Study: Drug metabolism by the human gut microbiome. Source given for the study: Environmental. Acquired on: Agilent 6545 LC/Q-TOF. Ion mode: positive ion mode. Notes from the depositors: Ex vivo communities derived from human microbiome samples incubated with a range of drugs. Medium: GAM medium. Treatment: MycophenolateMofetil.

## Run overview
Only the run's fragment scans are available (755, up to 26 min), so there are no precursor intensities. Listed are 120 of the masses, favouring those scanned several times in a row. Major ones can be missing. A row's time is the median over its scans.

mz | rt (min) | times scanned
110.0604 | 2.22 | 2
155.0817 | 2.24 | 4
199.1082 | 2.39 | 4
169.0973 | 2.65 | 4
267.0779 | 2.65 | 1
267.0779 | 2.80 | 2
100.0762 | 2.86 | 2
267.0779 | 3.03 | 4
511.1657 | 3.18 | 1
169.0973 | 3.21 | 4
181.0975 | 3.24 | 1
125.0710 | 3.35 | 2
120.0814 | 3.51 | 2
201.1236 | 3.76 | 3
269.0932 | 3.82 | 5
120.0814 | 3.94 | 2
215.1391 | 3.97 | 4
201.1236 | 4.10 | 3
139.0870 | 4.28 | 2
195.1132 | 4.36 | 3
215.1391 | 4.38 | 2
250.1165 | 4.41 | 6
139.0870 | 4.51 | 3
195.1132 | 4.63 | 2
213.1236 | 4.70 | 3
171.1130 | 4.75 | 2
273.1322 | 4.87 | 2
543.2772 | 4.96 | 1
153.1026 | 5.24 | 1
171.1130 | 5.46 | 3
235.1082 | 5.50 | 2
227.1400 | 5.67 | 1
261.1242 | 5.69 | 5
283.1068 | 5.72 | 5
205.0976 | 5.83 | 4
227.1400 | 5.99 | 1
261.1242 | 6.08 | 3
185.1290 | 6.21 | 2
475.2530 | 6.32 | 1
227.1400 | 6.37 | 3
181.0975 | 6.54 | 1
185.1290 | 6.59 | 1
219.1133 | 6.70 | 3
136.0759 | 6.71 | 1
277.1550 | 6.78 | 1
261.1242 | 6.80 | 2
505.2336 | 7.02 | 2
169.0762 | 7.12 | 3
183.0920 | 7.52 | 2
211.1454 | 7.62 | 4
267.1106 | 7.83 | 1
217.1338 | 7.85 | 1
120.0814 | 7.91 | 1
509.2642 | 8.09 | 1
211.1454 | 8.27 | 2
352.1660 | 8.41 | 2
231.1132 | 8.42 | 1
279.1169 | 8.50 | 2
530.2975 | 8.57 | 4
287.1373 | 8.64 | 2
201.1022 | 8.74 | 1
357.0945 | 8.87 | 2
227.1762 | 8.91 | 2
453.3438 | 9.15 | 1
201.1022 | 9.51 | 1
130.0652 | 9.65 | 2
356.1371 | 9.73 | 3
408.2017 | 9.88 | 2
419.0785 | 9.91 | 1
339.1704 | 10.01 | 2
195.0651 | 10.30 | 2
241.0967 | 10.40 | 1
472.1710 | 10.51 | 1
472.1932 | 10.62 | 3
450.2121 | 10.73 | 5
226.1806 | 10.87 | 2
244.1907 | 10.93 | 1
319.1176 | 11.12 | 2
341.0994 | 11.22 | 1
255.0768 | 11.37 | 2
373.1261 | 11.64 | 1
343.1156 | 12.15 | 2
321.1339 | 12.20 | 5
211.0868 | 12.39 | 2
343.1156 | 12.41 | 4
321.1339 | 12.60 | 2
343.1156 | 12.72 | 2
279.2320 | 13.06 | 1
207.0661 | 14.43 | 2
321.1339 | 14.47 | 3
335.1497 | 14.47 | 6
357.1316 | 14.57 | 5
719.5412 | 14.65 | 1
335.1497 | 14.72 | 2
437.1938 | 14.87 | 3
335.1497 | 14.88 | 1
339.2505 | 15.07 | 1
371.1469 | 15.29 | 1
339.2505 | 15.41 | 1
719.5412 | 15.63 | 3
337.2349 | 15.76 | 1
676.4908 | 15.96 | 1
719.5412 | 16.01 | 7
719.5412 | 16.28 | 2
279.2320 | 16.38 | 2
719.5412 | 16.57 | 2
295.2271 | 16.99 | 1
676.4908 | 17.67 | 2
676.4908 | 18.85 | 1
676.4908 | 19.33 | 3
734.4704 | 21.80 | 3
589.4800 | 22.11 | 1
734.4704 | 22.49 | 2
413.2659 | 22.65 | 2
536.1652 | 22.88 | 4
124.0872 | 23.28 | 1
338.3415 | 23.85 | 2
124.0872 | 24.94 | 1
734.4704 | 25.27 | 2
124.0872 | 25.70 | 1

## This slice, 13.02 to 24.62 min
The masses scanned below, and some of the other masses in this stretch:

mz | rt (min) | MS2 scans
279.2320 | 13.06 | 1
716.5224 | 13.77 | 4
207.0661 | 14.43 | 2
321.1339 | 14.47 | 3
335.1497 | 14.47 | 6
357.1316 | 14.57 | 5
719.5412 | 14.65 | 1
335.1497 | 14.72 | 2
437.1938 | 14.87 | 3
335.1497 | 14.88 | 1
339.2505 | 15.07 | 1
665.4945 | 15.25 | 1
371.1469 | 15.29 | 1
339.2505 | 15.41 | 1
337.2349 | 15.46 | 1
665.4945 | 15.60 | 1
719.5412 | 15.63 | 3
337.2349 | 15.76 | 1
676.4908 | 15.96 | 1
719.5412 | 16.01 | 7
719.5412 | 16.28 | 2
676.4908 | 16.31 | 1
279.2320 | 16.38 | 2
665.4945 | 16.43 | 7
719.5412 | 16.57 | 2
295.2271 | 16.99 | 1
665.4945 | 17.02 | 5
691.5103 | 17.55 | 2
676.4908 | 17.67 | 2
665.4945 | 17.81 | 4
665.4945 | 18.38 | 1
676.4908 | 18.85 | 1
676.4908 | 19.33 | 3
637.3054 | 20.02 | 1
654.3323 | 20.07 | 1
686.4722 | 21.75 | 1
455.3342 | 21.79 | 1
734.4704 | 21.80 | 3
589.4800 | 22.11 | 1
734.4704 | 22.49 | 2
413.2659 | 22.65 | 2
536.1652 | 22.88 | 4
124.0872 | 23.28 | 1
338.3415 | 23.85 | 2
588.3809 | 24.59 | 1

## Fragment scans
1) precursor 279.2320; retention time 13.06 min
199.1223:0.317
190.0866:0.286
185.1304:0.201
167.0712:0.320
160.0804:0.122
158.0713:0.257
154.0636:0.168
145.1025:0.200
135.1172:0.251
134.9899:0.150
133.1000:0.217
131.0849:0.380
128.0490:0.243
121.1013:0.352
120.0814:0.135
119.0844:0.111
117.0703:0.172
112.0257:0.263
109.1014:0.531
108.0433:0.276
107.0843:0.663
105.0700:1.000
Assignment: Fragments with one fitting formula: 135.1172 C10H15+, 121.1013 C9H13+, 109.1014 C8H13+, 105.0700 C8H9+.

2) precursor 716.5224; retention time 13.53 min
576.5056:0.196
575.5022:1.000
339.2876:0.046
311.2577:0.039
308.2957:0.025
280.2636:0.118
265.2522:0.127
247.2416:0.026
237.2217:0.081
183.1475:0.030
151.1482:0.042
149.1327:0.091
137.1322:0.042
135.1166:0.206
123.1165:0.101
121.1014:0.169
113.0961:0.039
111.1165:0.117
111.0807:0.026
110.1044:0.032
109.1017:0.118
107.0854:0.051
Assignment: [M+H]+ of PE 34:2, C39H74NO8P (rule-based lipid annotation).
Fragment ions: 575.5022 C37H67O4+; 280.2636 C18H34NO+; 265.2522 C18H33O+; 237.2217 C16H29O+; 151.1482 C11H19+; 149.1327 C11H17+; 137.1322 C10H17+; 135.1166 C10H15+; 123.1165 C9H15+; 121.1014 C9H13+; 111.1165 C8H15+; 109.1017 C8H13+; 107.0854 C8H11+

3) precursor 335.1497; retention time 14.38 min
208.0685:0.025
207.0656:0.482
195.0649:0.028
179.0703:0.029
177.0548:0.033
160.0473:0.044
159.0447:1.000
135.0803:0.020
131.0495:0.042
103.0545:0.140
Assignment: Ion C18H23O6+, likely [M+H]+ of C18H22O6; structure open. (p = 0.97).
Fragment ions: 207.0656 C11H11O4+; 159.0447 C10H7O2+; 131.0495 C9H7O+; 103.0545 C8H7+
Candidates for C18H22O6 [M+H]+, with the chance of each: COC(=O)CCC(C)=CCc1c(O)c2c(c(C)c1OC)COC2=O, p=19%; COc1c(C)c2c(c(O)c1CC=C(C)CC(C)C(=O)O)C(=O)OC2, p=11%; COc1c(C)c2c(c(O)c1CC=C(C)C(C)CC(=O)O)C(=O)OC2, p=3%; something else, p=67%

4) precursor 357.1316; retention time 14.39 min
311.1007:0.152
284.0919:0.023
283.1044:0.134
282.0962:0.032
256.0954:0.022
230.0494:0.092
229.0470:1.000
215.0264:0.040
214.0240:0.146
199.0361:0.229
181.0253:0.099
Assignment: Ion C18H22NaO6+, likely [M+Na]+ of C18H22O6; structure open. (p = 0.89). Class: Isocoumarans. Another ion of the same compound would help confirm this.
Fragment ions: 229.0470 C11H10NaO4+; 214.0240 C10H7NaO4+•; 199.0361 C10H8NaO3+; 181.0253 C10H6NaO2+

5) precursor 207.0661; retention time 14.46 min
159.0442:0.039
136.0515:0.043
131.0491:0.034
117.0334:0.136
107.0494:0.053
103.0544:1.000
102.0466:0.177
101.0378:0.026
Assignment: Ion formula probably C11H11O4+. (p = 0.75).
Fragment ions: 117.0334 C8H5O+ (C3H6O3 lost); 107.0494 C7H7O+; 103.0544 C8H7+; 102.0466 C8H6+•

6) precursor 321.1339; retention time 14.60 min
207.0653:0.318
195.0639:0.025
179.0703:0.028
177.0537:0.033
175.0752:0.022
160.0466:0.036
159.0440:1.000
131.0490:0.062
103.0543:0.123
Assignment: Level 2: mycophenolic acid | C17H20O6 | [M+H]+ | COc1c(C)c2c(c(O)c1CC=C(C)CCC(=O)O)C(=O)OC2.
Fragment ions: 207.0653 C11H11O4+ (piece *Cc1c(O)c2c(c(C)c1OC)COC2=O); 179.0703 C10H11O3+; 177.0537 C10H9O3+; 159.0440 C10H7O2+; 131.0490 C9H7O+; 103.0543 C8H7+

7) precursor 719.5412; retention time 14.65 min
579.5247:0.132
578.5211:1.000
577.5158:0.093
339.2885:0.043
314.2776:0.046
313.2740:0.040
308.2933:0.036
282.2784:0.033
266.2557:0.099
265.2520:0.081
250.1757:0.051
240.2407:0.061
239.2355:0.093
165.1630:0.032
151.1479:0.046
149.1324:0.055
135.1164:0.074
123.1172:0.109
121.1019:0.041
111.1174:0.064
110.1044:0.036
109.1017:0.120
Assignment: Composition C39H77NO8P+; not identified further. What was isolated is the M+1 isotope of that ion.

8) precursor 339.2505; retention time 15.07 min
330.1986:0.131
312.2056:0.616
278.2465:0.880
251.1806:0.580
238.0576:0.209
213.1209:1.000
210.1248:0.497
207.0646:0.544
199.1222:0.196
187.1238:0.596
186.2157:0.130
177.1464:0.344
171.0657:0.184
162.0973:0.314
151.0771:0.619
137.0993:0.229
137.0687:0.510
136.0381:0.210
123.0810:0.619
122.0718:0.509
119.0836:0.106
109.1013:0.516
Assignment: Fragments with one fitting formula: 109.1013 C8H13+.

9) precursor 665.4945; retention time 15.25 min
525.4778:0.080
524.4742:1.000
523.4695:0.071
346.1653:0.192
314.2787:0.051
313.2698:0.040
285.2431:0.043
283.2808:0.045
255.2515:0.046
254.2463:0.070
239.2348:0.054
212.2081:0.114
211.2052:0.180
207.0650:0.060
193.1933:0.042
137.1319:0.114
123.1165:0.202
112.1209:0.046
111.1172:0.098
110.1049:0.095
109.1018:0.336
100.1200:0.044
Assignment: Ion formula probably C35H71NO8P+. What was isolated is the M+1 isotope of that ion.

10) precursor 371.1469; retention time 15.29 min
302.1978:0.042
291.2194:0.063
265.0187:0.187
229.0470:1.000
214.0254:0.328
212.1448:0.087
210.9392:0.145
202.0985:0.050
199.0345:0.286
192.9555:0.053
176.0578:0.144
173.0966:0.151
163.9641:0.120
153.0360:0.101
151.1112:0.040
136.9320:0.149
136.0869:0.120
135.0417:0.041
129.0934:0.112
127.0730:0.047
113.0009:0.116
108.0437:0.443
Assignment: Ion formula probably C19H24NaO6+.

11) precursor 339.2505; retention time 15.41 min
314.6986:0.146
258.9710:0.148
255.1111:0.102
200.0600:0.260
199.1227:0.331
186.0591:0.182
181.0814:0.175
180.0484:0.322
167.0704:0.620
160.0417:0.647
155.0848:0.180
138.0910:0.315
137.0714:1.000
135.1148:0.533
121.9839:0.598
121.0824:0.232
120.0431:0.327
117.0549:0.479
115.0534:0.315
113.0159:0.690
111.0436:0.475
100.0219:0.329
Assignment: Fragments with one fitting formula: 138.0910 C8H12NO+, 137.0714 C7H9N2O+, 117.0549 C5H9O3+.

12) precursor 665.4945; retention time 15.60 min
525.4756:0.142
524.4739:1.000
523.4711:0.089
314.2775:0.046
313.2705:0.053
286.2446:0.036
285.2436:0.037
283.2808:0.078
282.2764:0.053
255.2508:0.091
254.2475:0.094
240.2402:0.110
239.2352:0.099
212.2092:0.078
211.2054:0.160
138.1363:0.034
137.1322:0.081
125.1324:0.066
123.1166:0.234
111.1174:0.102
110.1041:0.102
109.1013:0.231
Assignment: Ion formula probably C35H71NO8P+. What was isolated is the M+1 isotope of that ion.

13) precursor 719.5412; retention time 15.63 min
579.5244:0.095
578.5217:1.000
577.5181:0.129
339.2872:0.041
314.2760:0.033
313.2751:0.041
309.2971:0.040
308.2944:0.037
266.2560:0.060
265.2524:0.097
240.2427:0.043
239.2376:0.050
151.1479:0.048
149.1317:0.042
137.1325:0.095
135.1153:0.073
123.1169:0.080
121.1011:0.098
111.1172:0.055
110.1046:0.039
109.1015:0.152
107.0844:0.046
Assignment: Composition C39H77NO8P+; not identified further. What was isolated is the M+1 isotope of that ion.

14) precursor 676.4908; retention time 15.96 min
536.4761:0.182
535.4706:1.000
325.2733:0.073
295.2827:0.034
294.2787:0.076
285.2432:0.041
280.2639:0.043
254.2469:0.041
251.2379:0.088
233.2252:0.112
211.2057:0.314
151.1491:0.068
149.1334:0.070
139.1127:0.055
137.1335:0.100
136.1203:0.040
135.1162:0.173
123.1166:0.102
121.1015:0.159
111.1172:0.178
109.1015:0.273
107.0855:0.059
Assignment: [M+H]+ of PE 31:1, C36H70NO8P (rule-based lipid annotation).
Fragment ions: 535.4706 C34H63O4+; 325.2733 C20H37O3+; 294.2787 C19H36NO+; 285.2432 C17H33O3+; 280.2639 C18H34NO+; 251.2379 C17H31O+; 211.2057 C14H27O+; 151.1491 C11H19+; 149.1334 C11H17+; 139.1127 C9H15O+; 137.1335 C10H17+; 135.1162 C10H15+; 123.1166 C9H15+; 121.1015 C9H13+; 111.1172 C8H15+; 109.1015 C8H13+; 107.0855 C8H11+

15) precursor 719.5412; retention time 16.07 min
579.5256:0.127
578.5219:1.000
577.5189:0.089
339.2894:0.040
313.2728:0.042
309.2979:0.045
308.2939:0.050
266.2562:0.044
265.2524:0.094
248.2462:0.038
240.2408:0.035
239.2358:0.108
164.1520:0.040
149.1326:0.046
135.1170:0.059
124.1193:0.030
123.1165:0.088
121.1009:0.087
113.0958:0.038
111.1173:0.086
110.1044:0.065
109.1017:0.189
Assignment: Ion formula probably C39H77NO8P+. What was isolated is the M+1 isotope of that ion.

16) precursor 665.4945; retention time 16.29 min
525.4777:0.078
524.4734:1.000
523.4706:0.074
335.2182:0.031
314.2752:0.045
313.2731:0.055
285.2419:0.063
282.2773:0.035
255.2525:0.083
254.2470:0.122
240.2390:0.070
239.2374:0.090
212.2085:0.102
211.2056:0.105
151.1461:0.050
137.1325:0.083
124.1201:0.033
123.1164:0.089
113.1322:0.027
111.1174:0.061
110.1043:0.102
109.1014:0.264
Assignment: Tentatively the lipid PE 30:0 (C35H70NO8P, [M+H]+). What was isolated is the M+1 isotope of that ion. (p = 0.65)

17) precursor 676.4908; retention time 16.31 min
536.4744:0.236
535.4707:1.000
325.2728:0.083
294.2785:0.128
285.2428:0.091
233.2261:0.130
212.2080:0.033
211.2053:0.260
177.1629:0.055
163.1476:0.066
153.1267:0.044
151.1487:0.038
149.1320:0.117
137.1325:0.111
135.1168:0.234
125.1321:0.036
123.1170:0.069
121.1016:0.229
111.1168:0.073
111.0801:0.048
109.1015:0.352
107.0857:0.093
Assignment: PE 31:1, C36H70NO8P, [M+H]+; phosphatidylethanolamine by its class-specific fragments. Sum composition; the individual chains are not resolved.
Fragment ions: 535.4707 C34H63O4+; 325.2728 C20H37O3+; 294.2785 C19H36NO+; 285.2428 C17H33O3+; 233.2261 C17H29+; 211.2053 C14H27O+; 177.1629 C13H21+; 163.1476 C12H19+; 153.1267 C10H17O+; 149.1320 C11H17+; 137.1325 C10H17+; 135.1168 C10H15+; 123.1170 C9H15+; 121.1016 C9H13+; 111.1168 C8H15+; 111.0801 C7H11O+; 109.1015 C8H13+; 107.0857 C8H11+

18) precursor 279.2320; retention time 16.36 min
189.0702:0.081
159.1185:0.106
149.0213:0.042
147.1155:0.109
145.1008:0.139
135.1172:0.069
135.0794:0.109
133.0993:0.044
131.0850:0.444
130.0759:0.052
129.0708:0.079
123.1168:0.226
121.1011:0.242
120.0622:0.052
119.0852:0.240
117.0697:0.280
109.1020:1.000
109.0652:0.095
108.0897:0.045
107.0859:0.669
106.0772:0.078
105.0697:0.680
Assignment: Composition C18H31O2+; not identified further. (p = 1.00).
Fragment ions: 145.1008 C11H13+; 135.1172 C10H15+; 131.0850 C10H11+; 129.0708 C10H9+; 123.1168 C9H15+; 121.1011 C9H13+; 119.0852 C9H11+; 117.0697 C9H9+; 109.1020 C8H13+; 109.0652 C7H9O+; 107.0859 C8H11+; 105.0697 C8H9+

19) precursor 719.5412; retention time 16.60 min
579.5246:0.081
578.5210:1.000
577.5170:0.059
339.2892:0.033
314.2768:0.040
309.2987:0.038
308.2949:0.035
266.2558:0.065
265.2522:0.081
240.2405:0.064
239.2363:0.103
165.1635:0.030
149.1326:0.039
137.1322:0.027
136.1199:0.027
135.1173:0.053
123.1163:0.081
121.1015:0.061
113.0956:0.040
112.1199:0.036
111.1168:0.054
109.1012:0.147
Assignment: Mass differences fit C2H8NO4P to 578.5210. Fragments with one fitting formula: 135.1173 C10H15+, 121.1015 C9H13+, 111.1168 C8H15+, 109.1012 C8H13+.

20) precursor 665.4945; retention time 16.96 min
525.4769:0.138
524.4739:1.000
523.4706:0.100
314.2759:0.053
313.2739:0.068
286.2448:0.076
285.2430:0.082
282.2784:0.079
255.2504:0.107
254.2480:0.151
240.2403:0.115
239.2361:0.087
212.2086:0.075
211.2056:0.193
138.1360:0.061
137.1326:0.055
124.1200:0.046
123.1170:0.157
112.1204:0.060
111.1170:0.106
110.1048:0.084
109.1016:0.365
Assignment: Mass differences fit C2H8NO4P to 524.4739. Fragments with one fitting formula: 137.1326 C10H17+, 123.1170 C9H15+, 111.1170 C8H15+, 109.1016 C8H13+.

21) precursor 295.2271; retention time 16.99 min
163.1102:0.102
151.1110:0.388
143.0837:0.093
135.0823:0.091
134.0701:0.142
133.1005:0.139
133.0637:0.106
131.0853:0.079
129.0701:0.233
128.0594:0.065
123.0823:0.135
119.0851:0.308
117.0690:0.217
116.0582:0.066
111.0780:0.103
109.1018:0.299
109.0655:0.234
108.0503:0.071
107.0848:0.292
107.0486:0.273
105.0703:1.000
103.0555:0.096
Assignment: Ion C18H31O3+, likely [M+H]+ of C18H30O3; structure open. (p = 0.96).
Fragment ions: 151.1110 C10H15O+; 133.1005 C10H13+; 131.0853 C10H11+; 129.0701 C10H9+; 119.0851 C9H11+; 117.0690 C9H9+; 109.1018 C8H13+; 109.0655 C7H9O+; 107.0848 C8H11+; 107.0486 C7H7O+; 105.0703 C8H9+

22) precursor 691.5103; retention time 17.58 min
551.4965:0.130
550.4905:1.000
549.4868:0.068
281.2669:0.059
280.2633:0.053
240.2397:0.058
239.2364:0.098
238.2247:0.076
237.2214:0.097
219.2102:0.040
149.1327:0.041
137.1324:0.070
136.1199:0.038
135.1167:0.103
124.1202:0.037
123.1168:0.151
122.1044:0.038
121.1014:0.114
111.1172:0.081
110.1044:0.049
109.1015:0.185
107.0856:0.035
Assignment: Ion formula probably C39H72NaO8+. This spectrum alone may not be enough to confirm it.

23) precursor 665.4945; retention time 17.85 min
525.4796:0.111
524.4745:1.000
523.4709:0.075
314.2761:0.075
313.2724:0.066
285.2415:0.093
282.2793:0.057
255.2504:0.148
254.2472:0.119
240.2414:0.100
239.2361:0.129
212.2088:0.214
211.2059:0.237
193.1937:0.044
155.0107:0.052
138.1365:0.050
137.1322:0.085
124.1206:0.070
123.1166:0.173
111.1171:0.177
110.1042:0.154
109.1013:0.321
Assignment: Mass differences fit C2H8NO4P to 524.4745. Fragments with one fitting formula: 137.1322 C10H17+, 123.1166 C9H15+, 111.1171 C8H15+, 109.1013 C8H13+.

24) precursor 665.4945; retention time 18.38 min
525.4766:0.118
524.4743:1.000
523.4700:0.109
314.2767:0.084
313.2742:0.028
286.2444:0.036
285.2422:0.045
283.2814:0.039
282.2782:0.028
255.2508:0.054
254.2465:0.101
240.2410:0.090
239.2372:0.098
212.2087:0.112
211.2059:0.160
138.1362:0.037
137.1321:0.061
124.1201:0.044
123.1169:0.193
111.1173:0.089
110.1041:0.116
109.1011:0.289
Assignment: Ion formula probably C35H71NO8P+. What was isolated is the M+1 isotope of that ion.

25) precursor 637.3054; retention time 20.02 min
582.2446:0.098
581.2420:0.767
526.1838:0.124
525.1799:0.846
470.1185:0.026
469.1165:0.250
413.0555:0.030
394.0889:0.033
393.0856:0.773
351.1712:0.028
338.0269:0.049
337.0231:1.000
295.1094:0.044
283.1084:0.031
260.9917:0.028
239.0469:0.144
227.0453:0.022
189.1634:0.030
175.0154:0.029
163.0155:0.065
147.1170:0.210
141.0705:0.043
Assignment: Ion formula probably C33H51O8P2+. (p = 0.58).
Fragment ions: 581.2420 C29H43O8P2+ (C4H8 lost); 525.1799 C25H35O8P2+; 469.1165 C21H27O8P2+; 393.0856 C15H23O8P2+; 337.0231 C11H15O8P2+; 295.1094 C15H20O4P+; 239.0469 C11H12O4P+; 163.0155 C5H8O4P+; 147.1170 C11H15+; 141.0705 C11H9+
Candidates for C33H50O8P2 [M+H]+, with the chance of each: CC(C)(C)c1ccc(OP2(=O)OCC3(CO2)COP(=O)(Oc2ccc(C(C)(C)C)cc2C(C)(C)C)OC3)c(C(C)(C)C)c1, p=47%; something else, p=53%

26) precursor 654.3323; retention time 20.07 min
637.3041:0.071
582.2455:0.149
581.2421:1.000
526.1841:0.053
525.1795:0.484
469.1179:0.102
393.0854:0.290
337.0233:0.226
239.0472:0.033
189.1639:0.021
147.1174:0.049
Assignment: Likely CC(C)(C)c1ccc(OP2(=O)OCC3(CO2)COP(=O)(Oc2ccc(C(C)(C)C)cc2C(C)(C)C)OC3)c(C(C)(C)C)c1 (C33H50O8P2, [M+NH4]+). (p = 0.71).
Fragment ions: 637.3041 C33H51O8P2+ (NH3 lost); 581.2421 C29H43O8P2+ (C4H11N lost); 525.1795 C25H35O8P2+; 469.1179 C21H27O8P2+; 393.0854 C15H23O8P2+; 337.0233 C11H15O8P2+; 147.1174 C11H15+
Candidates for C33H50O8P2 [M+NH4]+, with the chance of each: CC(C)(C)c1ccc(OP2(=O)OCC3(CO2)COP(=O)(Oc2ccc(C(C)(C)C)cc2C(C)(C)C)OC3)c(C(C)(C)C)c1, p=71%; something else, p=29%

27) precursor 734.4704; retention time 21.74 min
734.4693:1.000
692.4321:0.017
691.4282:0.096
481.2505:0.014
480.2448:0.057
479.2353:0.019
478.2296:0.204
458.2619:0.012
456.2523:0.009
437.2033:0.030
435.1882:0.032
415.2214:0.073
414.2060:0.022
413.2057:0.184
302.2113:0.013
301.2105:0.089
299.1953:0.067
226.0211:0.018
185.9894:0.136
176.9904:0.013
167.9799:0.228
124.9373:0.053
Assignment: No confident match or formula.

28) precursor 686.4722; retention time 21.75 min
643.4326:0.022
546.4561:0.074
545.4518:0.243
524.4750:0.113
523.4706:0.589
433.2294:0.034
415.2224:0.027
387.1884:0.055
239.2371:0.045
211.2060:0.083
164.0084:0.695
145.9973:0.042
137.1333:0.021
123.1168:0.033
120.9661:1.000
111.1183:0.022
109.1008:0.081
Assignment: Composition C35H70NNaO8P+; not identified further.

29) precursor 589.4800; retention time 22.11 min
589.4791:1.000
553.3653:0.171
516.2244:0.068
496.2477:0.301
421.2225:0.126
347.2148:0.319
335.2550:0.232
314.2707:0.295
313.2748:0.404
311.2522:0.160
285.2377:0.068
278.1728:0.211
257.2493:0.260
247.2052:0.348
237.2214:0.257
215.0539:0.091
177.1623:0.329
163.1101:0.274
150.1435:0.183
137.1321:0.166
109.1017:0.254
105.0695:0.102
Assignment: Fragments with one fitting formula: 137.1321 C10H17+, 109.1017 C8H13+, 105.0695 C8H9+.

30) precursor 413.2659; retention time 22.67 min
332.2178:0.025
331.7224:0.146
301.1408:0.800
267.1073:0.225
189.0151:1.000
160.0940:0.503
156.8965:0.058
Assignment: Tentatively Diisooctyl phthalate, CC(C)CCCCCOC(=O)c1ccccc1C(=O)OCCCCCC(C)C or a related isomer (C24H38O4, [M+Na]+). (p = 0.66).
Fragment ions: 301.1408 C16H22NaO4+; 189.0151 C8H6NaO4+

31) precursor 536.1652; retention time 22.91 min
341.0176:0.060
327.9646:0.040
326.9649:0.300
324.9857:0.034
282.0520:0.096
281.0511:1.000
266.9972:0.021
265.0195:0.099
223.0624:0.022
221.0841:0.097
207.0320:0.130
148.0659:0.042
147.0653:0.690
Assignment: Likely siloxane background ion. (p = 0.95)

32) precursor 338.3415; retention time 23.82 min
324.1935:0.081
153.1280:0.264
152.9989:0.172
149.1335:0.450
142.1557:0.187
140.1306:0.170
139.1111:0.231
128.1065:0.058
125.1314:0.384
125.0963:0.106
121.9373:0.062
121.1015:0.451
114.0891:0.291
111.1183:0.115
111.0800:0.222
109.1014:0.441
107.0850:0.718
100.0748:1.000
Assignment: Ion C22H44NO+, likely [M+H]+ of C22H43NO; structure open. This scan alone may not settle the call. (p = 0.91).
Fragment ions: 153.1280 C10H17O+; 149.1335 C11H17+; 139.1111 C9H15O+; 128.1065 C7H14NO+; 125.0963 C8H13O+; 121.1015 C9H13+; 111.0800 C7H11O+; 109.1014 C8H13+; 107.0850 C8H11+; 100.0748 C5H10NO+

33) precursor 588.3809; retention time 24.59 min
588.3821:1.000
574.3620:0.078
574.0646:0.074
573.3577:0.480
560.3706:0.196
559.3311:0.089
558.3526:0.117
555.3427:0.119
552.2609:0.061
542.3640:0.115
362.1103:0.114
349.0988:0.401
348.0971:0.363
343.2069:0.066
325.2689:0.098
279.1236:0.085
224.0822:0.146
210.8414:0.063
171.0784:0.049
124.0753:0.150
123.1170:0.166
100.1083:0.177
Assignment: Fragments with one fitting formula: 124.0753 C7H10NO+, 123.1170 C9H15+.

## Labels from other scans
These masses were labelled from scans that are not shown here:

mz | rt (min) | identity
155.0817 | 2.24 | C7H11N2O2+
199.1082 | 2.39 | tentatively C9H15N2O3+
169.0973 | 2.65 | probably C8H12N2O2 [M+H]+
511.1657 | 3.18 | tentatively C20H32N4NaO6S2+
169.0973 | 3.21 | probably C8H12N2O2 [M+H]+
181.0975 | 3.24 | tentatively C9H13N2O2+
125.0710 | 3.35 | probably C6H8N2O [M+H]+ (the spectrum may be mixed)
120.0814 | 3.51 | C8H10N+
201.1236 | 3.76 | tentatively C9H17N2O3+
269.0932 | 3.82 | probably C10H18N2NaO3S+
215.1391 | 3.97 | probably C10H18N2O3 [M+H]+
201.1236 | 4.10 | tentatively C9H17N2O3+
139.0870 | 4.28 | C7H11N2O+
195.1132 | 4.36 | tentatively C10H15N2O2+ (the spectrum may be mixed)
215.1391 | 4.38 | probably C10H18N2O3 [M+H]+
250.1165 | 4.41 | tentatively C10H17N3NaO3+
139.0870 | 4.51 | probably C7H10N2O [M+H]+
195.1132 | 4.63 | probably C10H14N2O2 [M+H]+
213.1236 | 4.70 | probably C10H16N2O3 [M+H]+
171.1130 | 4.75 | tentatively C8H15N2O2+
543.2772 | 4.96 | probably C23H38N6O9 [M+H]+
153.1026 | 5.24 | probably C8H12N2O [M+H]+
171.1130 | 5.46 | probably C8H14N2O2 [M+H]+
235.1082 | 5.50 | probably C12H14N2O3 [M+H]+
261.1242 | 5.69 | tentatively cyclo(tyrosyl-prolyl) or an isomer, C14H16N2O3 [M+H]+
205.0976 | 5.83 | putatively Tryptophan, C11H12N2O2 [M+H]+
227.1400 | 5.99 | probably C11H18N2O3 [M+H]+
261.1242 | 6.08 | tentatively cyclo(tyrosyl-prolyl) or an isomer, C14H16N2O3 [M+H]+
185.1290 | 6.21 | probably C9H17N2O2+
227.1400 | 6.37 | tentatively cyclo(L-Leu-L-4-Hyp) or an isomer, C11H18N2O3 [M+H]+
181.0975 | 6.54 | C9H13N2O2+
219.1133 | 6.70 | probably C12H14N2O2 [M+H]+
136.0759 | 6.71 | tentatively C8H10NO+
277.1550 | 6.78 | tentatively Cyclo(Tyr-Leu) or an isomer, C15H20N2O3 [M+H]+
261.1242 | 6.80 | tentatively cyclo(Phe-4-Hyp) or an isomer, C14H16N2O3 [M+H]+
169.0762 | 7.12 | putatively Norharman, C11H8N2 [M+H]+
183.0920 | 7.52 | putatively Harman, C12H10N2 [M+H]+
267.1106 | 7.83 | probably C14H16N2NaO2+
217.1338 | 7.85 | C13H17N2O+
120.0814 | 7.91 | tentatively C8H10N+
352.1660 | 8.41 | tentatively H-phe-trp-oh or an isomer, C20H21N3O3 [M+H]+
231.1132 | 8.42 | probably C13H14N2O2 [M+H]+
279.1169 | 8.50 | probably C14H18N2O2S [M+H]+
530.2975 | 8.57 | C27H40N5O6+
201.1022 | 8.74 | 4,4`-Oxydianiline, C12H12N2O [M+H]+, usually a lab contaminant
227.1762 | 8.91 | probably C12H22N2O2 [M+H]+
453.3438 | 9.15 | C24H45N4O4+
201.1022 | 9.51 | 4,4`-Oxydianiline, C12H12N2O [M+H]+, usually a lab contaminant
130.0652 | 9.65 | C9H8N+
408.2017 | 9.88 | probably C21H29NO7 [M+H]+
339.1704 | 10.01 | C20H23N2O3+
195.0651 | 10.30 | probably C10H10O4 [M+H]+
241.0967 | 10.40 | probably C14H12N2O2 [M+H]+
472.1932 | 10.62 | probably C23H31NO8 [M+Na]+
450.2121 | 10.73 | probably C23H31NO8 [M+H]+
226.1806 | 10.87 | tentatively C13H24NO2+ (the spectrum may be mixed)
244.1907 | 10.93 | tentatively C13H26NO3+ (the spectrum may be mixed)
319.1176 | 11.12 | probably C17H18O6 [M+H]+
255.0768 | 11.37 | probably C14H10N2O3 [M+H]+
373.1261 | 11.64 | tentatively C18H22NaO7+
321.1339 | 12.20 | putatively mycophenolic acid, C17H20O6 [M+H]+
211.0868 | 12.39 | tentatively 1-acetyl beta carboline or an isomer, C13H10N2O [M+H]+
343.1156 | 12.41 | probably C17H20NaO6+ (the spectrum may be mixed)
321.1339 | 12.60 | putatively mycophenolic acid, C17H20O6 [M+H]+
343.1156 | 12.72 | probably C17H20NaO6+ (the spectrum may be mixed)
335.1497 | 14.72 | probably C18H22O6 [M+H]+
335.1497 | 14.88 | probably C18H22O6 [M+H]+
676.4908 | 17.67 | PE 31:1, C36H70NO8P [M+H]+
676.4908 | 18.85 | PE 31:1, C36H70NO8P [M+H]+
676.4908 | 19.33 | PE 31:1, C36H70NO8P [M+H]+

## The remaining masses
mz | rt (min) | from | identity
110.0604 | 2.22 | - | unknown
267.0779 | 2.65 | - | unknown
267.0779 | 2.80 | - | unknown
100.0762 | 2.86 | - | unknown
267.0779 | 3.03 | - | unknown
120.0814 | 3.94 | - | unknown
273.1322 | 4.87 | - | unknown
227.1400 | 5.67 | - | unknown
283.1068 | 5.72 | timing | probably [M+Na]+ of the molecule that gives 261.1242 (tentatively cyclo(tyrosyl-prolyl) or an isomer)
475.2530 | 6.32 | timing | probably [2M+Na]+ of the molecule that gives 227.1400 (tentatively cyclo(L-Leu-L-4-Hyp) or an isomer)
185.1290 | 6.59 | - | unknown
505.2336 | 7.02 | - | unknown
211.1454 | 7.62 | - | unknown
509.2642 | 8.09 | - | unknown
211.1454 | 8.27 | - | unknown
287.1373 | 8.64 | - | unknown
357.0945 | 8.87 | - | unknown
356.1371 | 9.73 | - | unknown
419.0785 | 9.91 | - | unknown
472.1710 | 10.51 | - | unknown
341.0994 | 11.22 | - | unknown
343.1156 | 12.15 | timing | probably [M+Na]+ of the molecule that gives 321.1339 (putatively mycophenolic acid)
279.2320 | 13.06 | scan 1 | unknown
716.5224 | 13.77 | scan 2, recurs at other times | PE 34:2, C39H74NO8P [M+H]+ (perhaps background, or a peak's tail)
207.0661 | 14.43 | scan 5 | tentatively C11H11O4+
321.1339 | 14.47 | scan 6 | putatively mycophenolic acid, C17H20O6 [M+H]+
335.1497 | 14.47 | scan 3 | probably C18H22O6 [M+H]+
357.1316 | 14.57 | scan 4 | probably C18H22O6 [M+Na]+
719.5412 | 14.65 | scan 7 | perhaps an isotope peak of C39H77NO8P+
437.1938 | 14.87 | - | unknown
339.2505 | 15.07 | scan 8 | unknown
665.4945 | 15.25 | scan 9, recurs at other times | perhaps an isotope peak of C35H71NO8P+ (perhaps background, or a peak's tail)
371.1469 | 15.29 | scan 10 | tentatively C19H24NaO6+
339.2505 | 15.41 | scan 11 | unknown
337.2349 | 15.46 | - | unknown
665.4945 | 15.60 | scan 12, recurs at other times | perhaps an isotope peak of C35H71NO8P+ (perhaps background, or a peak's tail)
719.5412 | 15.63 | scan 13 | perhaps an isotope peak of C39H77NO8P+
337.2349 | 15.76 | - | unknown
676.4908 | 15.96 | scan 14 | PE 31:1, C36H70NO8P [M+H]+
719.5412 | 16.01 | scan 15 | perhaps an isotope peak of C39H77NO8P+
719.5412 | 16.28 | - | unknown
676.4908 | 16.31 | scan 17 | PE 31:1, C36H70NO8P [M+H]+
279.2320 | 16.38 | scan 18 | C18H31O2+
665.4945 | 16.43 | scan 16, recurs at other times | perhaps an isotope peak of C35H71NO8P+ (perhaps background, or a peak's tail)
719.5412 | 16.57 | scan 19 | unknown
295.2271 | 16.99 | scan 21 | probably C18H30O3 [M+H]+
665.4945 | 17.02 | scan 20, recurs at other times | unknown (perhaps background, or a peak's tail)
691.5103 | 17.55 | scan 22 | tentatively C39H72NaO8+
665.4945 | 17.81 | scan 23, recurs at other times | unknown (perhaps background, or a peak's tail)
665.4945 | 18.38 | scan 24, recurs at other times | perhaps an isotope peak of C35H71NO8P+ (perhaps background, or a peak's tail)
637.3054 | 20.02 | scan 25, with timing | probably [M+H]+ of the molecule that gives 654.3323 (C33H50O8P2), usually a lab contaminant
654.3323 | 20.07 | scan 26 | likely CC(C)(C)c1ccc(OP2(=O)OCC3(CO2)COP(=O)(Oc2ccc(C(C)(C)C)cc2C(C)(C)C)OC3)c(C(C)(C)C)c1, C33H50O8P2 [M+NH4]+, usually a lab contaminant
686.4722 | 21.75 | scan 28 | probably C35H70NNaO8P+
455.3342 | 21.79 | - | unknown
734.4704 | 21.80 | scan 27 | unknown
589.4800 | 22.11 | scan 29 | unknown
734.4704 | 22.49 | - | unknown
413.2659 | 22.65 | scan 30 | tentatively Diisooctyl phthalate or an isomer, C24H38O4 [M+Na]+, usually a lab contaminant
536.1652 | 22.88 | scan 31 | probably a siloxane background ion
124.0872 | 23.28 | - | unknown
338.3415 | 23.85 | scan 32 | probably C22H43NO [M+H]+
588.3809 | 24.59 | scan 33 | unknown
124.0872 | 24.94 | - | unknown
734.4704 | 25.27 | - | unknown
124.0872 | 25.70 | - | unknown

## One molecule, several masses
- At 5.69 min, 2 masses probably come from one molecule, tentatively cyclo(tyrosyl-prolyl) or an isomer (C14H16N2O3): 261.1242 [M+H]+ and 283.1068 [M+Na]+.
- At 6.37 min, 2 masses probably come from one molecule, tentatively cyclo(L-Leu-L-4-Hyp) or an isomer (C11H18N2O3): 227.1400 [M+H]+ and 475.2530 [2M+Na]+.
- At 12.20 min, 2 masses probably come from one molecule, putatively mycophenolic acid (C17H20O6): 321.1339 [M+H]+ and 343.1156 [M+Na]+.
- At 20.07 min, 2 masses probably come from one molecule, likely CC(C)(C)c1ccc(OP2(=O)OCC3(CO2)COP(=O)(Oc2ccc(C(C)(C)C)cc2C(C)(C)C)OC3)c(C(C)(C)C)c1 (C33H50O8P2), usually a lab contaminant: 654.3323 [M+NH4]+ and 637.3054 [M+H]+.